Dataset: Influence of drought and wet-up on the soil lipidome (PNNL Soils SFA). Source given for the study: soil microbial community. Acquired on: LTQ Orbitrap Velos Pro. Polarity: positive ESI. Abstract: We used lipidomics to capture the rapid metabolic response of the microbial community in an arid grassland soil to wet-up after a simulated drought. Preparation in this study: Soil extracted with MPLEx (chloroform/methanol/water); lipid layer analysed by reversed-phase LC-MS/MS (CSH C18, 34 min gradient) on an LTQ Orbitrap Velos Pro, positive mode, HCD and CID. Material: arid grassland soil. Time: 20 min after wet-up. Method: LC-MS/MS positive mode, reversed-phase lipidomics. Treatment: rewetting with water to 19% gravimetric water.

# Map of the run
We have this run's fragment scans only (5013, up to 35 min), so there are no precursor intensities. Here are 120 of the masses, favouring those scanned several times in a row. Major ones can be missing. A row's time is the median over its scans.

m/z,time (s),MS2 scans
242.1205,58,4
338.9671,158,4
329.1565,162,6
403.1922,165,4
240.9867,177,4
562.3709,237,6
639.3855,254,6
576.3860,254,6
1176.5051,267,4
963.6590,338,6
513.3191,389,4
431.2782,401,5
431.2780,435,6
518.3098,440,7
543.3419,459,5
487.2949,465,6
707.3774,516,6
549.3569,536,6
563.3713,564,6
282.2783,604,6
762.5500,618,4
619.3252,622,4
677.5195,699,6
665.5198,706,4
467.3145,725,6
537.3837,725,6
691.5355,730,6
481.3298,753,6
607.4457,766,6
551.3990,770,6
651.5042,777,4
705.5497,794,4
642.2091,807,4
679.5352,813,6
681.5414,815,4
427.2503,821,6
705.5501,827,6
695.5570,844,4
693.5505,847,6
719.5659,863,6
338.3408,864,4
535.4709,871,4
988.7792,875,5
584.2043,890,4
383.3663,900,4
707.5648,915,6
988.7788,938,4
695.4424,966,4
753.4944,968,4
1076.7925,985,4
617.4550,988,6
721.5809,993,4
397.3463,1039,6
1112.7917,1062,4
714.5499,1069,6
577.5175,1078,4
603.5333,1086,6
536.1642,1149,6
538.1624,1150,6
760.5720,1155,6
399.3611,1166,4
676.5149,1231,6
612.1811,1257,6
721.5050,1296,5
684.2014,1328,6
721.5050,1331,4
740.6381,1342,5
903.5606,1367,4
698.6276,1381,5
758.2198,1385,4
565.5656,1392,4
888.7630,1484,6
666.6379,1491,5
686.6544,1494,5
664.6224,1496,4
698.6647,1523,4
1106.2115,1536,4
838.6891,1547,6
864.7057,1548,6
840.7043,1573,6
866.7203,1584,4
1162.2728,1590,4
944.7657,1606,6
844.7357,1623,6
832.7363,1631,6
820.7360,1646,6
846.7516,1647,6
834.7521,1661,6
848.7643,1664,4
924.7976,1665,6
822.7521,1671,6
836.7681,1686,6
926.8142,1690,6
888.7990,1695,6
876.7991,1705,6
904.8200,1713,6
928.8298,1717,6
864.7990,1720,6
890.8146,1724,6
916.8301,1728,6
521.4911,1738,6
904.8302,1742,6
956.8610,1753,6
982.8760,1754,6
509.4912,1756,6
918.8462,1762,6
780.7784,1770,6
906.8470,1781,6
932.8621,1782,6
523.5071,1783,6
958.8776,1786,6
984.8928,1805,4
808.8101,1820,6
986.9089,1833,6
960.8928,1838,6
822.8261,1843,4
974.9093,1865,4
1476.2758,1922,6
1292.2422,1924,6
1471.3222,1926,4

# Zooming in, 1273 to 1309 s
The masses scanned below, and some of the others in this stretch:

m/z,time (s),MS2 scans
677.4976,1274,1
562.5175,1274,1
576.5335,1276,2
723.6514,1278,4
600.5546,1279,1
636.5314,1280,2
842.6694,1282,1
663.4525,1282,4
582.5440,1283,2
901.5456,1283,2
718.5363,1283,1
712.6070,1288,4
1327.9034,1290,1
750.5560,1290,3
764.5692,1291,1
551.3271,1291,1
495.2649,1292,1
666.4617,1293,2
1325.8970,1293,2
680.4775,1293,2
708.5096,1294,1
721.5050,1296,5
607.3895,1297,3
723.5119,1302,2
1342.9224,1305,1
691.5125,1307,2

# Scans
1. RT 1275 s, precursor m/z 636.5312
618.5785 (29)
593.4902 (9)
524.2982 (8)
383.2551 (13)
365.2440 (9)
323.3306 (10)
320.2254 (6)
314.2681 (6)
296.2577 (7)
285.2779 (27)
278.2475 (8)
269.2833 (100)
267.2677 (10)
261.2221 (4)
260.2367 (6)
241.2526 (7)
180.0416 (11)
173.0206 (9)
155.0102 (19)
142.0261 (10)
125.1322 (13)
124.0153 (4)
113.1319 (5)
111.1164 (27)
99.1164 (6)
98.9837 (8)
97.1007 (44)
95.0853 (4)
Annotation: [M+H]+ of PE O-30:0, C35H74NO6P. Confidence 0.90.
Fragment ions:
95.0853 = C7H11+
97.1007 = C7H13+
98.9837 = H4O4P+
99.1164 = C7H15+
111.1164 = C8H15+
113.1319 = C8H17+
124.0153 = C2H7NO3P+
125.1322 = C9H17+
142.0261 = C2H9NO4P+
155.0102 = C3H8O5P+
173.0206 = C3H10O6P+
180.0416 = C5H11NO4P+
241.2526 = C16H33O+
260.2367 = C18H30N+
267.2677 = C18H35O+
269.2833 = C18H37O+
278.2475 = C18H32NO+
285.2779 = C18H37O2+
296.2577 = C18H34NO2+
314.2681 = C18H36NO3+
323.3306 = C22H43O+
365.2440 = C18H38O5P+
383.2551 = C18H40O6P+
593.4902 = C33H70O6P+ (loss of C2H5N)

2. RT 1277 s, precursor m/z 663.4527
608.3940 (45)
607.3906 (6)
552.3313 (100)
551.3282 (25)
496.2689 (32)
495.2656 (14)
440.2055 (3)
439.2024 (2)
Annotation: C42H64O4P+; most likely C42H63O4P as [M+H]+. No structure assigned.

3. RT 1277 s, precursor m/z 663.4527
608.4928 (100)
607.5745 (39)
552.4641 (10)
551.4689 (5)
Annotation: Best ion formula, uncertain: C42H64O4P+. A better scan would help confirm this. Much of the strong signal is not assigned to this ion.

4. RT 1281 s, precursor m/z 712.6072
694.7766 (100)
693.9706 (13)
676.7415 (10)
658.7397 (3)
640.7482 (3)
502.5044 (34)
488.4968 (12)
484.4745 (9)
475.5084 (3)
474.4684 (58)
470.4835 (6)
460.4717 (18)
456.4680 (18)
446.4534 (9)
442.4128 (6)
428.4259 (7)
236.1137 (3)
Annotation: The ion is C42H82NO7+. A better scan would help confirm this.

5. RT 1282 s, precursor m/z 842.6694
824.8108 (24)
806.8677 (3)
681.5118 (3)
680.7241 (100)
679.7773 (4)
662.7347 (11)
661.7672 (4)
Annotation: Best ion formula, uncertain: C48H92NO10+. A better scan would help confirm this. Much of the strong signal is not assigned to this ion.

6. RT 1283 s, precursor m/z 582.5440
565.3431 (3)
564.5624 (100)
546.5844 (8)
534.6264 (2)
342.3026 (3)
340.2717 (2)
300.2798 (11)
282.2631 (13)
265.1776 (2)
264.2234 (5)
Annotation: The ion is C36H72NO4+. A better scan would help confirm this. Much of the strong signal is not assigned to this ion.

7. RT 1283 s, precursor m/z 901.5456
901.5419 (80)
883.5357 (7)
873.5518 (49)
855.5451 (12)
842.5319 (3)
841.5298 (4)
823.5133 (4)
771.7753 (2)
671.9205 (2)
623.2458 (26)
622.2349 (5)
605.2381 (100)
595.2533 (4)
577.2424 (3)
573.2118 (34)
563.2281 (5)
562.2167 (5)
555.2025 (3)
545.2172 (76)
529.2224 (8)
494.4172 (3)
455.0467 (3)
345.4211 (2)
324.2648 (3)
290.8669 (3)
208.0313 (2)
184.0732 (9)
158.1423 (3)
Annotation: Best ion formula, uncertain: C55H73N4O7+. Confidence 0.64.
Candidates for C55H72N4O7 [M+H]+, with the chance of each:
C=Cc1c(C)c2cc3nc(c4c5[nH]c(cc6nc(cc1[nH]2)C(C=O)=C6CC)c(C)c5C(=O)C4(O)C(=O)OC)C(CCC(=O)OCC=C(C)CCCC(C)CCCC(C)CCCC(C)C)C3C, p=0.43
other, p=0.57
Fragment ions:
545.2172 = C33H29N4O4+
563.2281 = C33H31N4O5+
573.2118 = C34H29N4O5+
595.2533 = C34H35N4O6+
605.2381 = C35H33N4O6+
623.2458 = C35H35N4O7+
823.5133 = C53H67N4O4+ (loss of C2H6O3)
873.5518 = C54H73N4O6+ (loss of CO)
883.5357 = C55H71N4O6+ (loss of H2O)
901.5419 = C55H73N4O7+ (precursor)

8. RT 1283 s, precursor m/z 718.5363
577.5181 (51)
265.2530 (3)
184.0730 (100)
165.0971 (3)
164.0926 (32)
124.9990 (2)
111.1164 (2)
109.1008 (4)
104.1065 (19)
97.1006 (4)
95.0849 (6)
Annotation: The ion is C39H77NO8P+. Confidence 1.00. Likely class: Glycerophospholipids.
Fragment ions:
95.0849 = C7H11+
104.1065 = C5H14NO+
184.0730 = C5H15NO4P+
577.5181 = C37H69O4+ (loss of C2H8NO4P)

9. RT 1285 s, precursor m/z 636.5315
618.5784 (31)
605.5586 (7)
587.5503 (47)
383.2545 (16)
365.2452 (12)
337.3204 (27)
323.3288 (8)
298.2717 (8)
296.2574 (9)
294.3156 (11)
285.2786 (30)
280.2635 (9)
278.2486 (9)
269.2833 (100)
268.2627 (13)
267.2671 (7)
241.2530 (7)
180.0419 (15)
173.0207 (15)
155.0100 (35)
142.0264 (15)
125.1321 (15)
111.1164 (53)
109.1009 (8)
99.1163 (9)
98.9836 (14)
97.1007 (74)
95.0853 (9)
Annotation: Likely the lipid PE O-30:0 (C35H74NO6P, [M+H]+). Confidence 0.89.
Fragment ions:
95.0853 = C7H11+
97.1007 = C7H13+
98.9836 = H4O4P+
99.1163 = C7H15+
109.1009 = C8H13+
111.1164 = C8H15+
125.1321 = C9H17+
142.0264 = C2H9NO4P+
155.0100 = C3H8O5P+
173.0207 = C3H10O6P+
180.0419 = C5H11NO4P+
241.2530 = C16H33O+
267.2671 = C18H35O+
268.2627 = C17H34NO+
269.2833 = C18H37O+
280.2635 = C18H34NO+
285.2786 = C18H37O2+
294.3156 = C20H40N+
296.2574 = C18H34NO2+
323.3288 = C22H43O+
365.2452 = C18H38O5P+
383.2545 = C18H40O6P+

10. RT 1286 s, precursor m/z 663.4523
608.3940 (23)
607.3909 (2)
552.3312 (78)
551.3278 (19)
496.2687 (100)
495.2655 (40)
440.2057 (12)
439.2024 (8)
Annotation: The ion is C42H64O4P+.

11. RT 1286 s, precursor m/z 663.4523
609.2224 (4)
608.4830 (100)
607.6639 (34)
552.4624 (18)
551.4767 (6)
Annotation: The ion is C42H64O4P+. A better scan would help confirm this.

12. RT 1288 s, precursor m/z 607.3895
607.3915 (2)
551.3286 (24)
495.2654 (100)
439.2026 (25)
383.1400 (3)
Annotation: C38H56O4P+; most likely C38H55O4P as [M+H]+. No structure assigned. Confidence 0.88. Likely class: Organic phosphoric acids and derivatives.
Candidates for C38H55O4P [M+H]+, with the chance of each:
CC(C)(C)c1ccc(OP(=O)(Oc2ccc(C(C)(C)C)cc2C(C)(C)C)Oc2ccc(C(C)(C)C)cc2C(C)(C)C)cc1 (in silico), p=0.16
(2-tert-butylphenyl) bis(2,4-ditert-butylphenyl) phosphate, CC(C)(C)c1ccc(OP(=O)(Oc2ccccc2C(C)(C)C)Oc2ccc(C(C)(C)C)cc2C(C)(C)C)c(C(C)(C)C)c1, p=0.04
other, p=0.80
Fragment ions:
439.2026 = C26H32O4P+ (loss of C12H24)
495.2654 = C30H40O4P+ (loss of C8H16)
551.3286 = C34H48O4P+ (loss of C4H8)
607.3915 = C38H56O4P+ (precursor)

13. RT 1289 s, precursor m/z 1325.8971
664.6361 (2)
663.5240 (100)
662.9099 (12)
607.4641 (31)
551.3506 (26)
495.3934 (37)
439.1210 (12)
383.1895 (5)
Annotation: The ion is C84H127O8P2+. This ion alone may not settle the call. Much of the strong signal is not assigned to this ion.

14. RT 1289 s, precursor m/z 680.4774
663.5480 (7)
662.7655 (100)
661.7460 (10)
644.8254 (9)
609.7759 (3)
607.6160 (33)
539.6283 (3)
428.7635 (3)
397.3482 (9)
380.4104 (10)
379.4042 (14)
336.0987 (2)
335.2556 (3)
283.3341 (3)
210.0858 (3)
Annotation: Best ion formula, uncertain: C42H67NO4P+. This ion alone may not settle the call. Much of the strong signal is not assigned to this ion.

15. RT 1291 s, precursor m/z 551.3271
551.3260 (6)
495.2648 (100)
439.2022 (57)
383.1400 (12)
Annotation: C34H48O4P+; most likely C34H47O4P as [M+H]+. No structure assigned. Confidence 0.75.
Candidates for C34H47O4P [M+H]+, with the chance of each:
bis(2,4-ditert-butylphenyl) phenyl phosphate, CC(C)(C)c1ccc(OP(=O)(Oc2ccccc2)Oc2ccc(C(C)(C)C)cc2C(C)(C)C)c(C(C)(C)C)c1, p=0.28
CC(C)(C)c1ccc(OP(=O)(Oc2ccc(C(C)(C)C)cc2)Oc2ccc(C(C)(C)C)cc2C(C)(C)C)cc1 (in silico), p=0.03
other, p=0.69
Fragment ions:
383.1400 = C22H24O4P+ (loss of C12H24)
439.2022 = C26H32O4P+ (loss of C8H16)
495.2648 = C30H40O4P+ (loss of C4H8)
551.3260 = C34H48O4P+ (precursor)

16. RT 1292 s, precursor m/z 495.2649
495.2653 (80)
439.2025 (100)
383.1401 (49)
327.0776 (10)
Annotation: [M+H]+ of C30H39O4P; best candidate, uncertain: tris(4-tert-butylphenyl) phosphate, CC(C)(C)c1ccc(OP(=O)(Oc2ccc(C(C)(C)C)cc2)Oc2ccc(C(C)(C)C)cc2)cc1. Confidence 0.53. Likely class: Organic phosphoric acids and derivatives.
Candidates for C30H39O4P [M+H]+, with the chance of each:
tris(4-tert-butylphenyl) phosphate, CC(C)(C)c1ccc(OP(=O)(Oc2ccc(C(C)(C)C)cc2)Oc2ccc(C(C)(C)C)cc2)cc1, p=0.53
Tris(tert-butylphenyl) phosphate, CC(C)(C)c1ccccc1OP(=O)(Oc1ccccc1C(C)(C)C)Oc1ccccc1C(C)(C)C, p=0.09
tris[4-(2-methylpropyl)phenyl] phosphate, CC(C)Cc1ccc(OP(=O)(Oc2ccc(CC(C)C)cc2)Oc2ccc(CC(C)C)cc2)cc1, p=0.06
other, p=0.32
Fragment ions:
327.0776 = C18H16O4P+ (loss of C12H24)
383.1401 = C22H24O4P+ (loss of C8H16)
439.2025 = C26H32O4P+ (loss of C4H8)
495.2653 = C30H40O4P+ (precursor)

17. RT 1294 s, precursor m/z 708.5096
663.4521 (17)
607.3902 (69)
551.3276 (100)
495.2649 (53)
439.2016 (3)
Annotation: Candidate ion formulas, none certain: C44H71NO4P+ 0.13. Mass differences fit C2H7N to 663.4521.

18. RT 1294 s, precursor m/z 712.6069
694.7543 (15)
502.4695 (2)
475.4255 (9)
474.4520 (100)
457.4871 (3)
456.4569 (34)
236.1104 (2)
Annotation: C42H82NO7+; most likely C42H81NO7 as [M+H]+. No structure assigned. Confidence 0.89. Likely class: Glycerolipids. A better scan would help confirm this.
Fragment ions:
474.4520 = C28H60NO4+

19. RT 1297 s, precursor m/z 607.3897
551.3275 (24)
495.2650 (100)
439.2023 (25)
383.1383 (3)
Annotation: C38H56O4P+; most likely C38H55O4P as [M+H]+. No structure assigned. Confidence 0.88. Likely class: Organic phosphoric acids and derivatives.
Candidates for C38H55O4P [M+H]+, with the chance of each:
CC(C)(C)c1ccc(OP(=O)(Oc2ccc(C(C)(C)C)cc2C(C)(C)C)Oc2ccc(C(C)(C)C)cc2C(C)(C)C)cc1 (in silico), p=0.16
(2-tert-butylphenyl) bis(2,4-ditert-butylphenyl) phosphate, CC(C)(C)c1ccc(OP(=O)(Oc2ccccc2C(C)(C)C)Oc2ccc(C(C)(C)C)cc2C(C)(C)C)c(C(C)(C)C)c1, p=0.04
other, p=0.80
Fragment ions:
439.2023 = C26H32O4P+ (loss of C12H24)
495.2650 = C30H40O4P+ (loss of C8H16)
551.3275 = C34H48O4P+ (loss of C4H8)

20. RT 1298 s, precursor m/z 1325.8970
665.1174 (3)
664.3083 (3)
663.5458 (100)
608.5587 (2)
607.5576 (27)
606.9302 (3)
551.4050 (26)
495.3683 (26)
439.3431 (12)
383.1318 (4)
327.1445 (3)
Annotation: The ion is C84H127O8P2+. This ion alone may not settle the call. Much of the strong signal is not assigned to this ion.

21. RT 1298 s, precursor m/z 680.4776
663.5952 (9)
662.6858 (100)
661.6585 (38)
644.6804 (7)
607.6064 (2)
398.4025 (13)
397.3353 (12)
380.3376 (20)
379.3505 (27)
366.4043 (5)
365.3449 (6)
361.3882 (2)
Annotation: Best ion formula, uncertain: C42H67NO4P+. This ion alone may not settle the call. Much of the strong signal is not assigned to this ion.

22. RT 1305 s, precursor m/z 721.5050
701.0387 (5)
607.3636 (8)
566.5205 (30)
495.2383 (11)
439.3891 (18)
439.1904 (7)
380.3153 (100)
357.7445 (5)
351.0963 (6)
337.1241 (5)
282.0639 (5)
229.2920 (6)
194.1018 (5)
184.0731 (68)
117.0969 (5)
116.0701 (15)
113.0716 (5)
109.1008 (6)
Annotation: Low-mass fragments fit 116.0701 C5H10NO2+, 109.1008 C8H13+.

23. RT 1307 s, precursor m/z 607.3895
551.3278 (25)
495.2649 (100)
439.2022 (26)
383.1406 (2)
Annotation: C38H56O4P+; most likely C38H55O4P as [M+H]+. No structure assigned. Confidence 0.88. Likely class: Organic phosphoric acids and derivatives.
Candidates for C38H55O4P [M+H]+, with the chance of each:
CC(C)(C)c1ccc(OP(=O)(Oc2ccc(C(C)(C)C)cc2C(C)(C)C)Oc2ccc(C(C)(C)C)cc2C(C)(C)C)cc1 (in silico), p=0.16
(2-tert-butylphenyl) bis(2,4-ditert-butylphenyl) phosphate, CC(C)(C)c1ccc(OP(=O)(Oc2ccccc2C(C)(C)C)Oc2ccc(C(C)(C)C)cc2C(C)(C)C)c(C(C)(C)C)c1, p=0.04
other, p=0.80
Fragment ions:
439.2022 = C26H32O4P+ (loss of C12H24)
495.2649 = C30H40O4P+ (loss of C8H16)
551.3278 = C34H48O4P+ (loss of C4H8)

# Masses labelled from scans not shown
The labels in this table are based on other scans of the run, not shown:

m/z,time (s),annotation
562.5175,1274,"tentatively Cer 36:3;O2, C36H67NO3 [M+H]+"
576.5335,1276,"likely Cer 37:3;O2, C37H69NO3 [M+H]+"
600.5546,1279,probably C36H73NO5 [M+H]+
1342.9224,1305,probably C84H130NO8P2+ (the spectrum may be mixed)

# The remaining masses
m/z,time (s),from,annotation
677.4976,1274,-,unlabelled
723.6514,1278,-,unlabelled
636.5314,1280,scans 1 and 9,"PE O-30:0, C35H74NO6P [M+H]+"
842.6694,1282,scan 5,tentatively C48H92NO10+ (the spectrum may be mixed)
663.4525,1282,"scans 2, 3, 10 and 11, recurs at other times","probably C42H63O4P [M+H]+ (perhaps background, or a peak's tail)"
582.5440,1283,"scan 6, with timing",probably [M+H-H2O]+ of the molecule that gives 600.5546 (C36H73NO5)
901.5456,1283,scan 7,tentatively C55H73N4O7+
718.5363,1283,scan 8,C39H77NO8P+
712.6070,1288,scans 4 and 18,probably C42H81NO7 [M+H]+
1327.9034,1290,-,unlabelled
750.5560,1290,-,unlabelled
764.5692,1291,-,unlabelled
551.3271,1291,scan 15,probably C34H47O4P [M+H]+
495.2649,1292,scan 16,"tentatively tris(4-tert-butylphenyl) phosphate, C30H39O4P [M+H]+, usually a lab contaminant"
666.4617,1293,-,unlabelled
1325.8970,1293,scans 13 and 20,probably C84H127O8P2+ (the spectrum may be mixed)
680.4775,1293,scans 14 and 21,tentatively C42H67NO4P+ (the spectrum may be mixed)
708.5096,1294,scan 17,unlabelled
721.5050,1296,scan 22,unlabelled
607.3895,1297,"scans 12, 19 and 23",probably C38H55O4P [M+H]+
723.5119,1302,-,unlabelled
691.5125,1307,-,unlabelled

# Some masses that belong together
- At 1279 s, 2 masses probably come from one molecule, C36H73NO5: 600.5546 [M+H]+ and 582.5440 [M+H-H2O]+.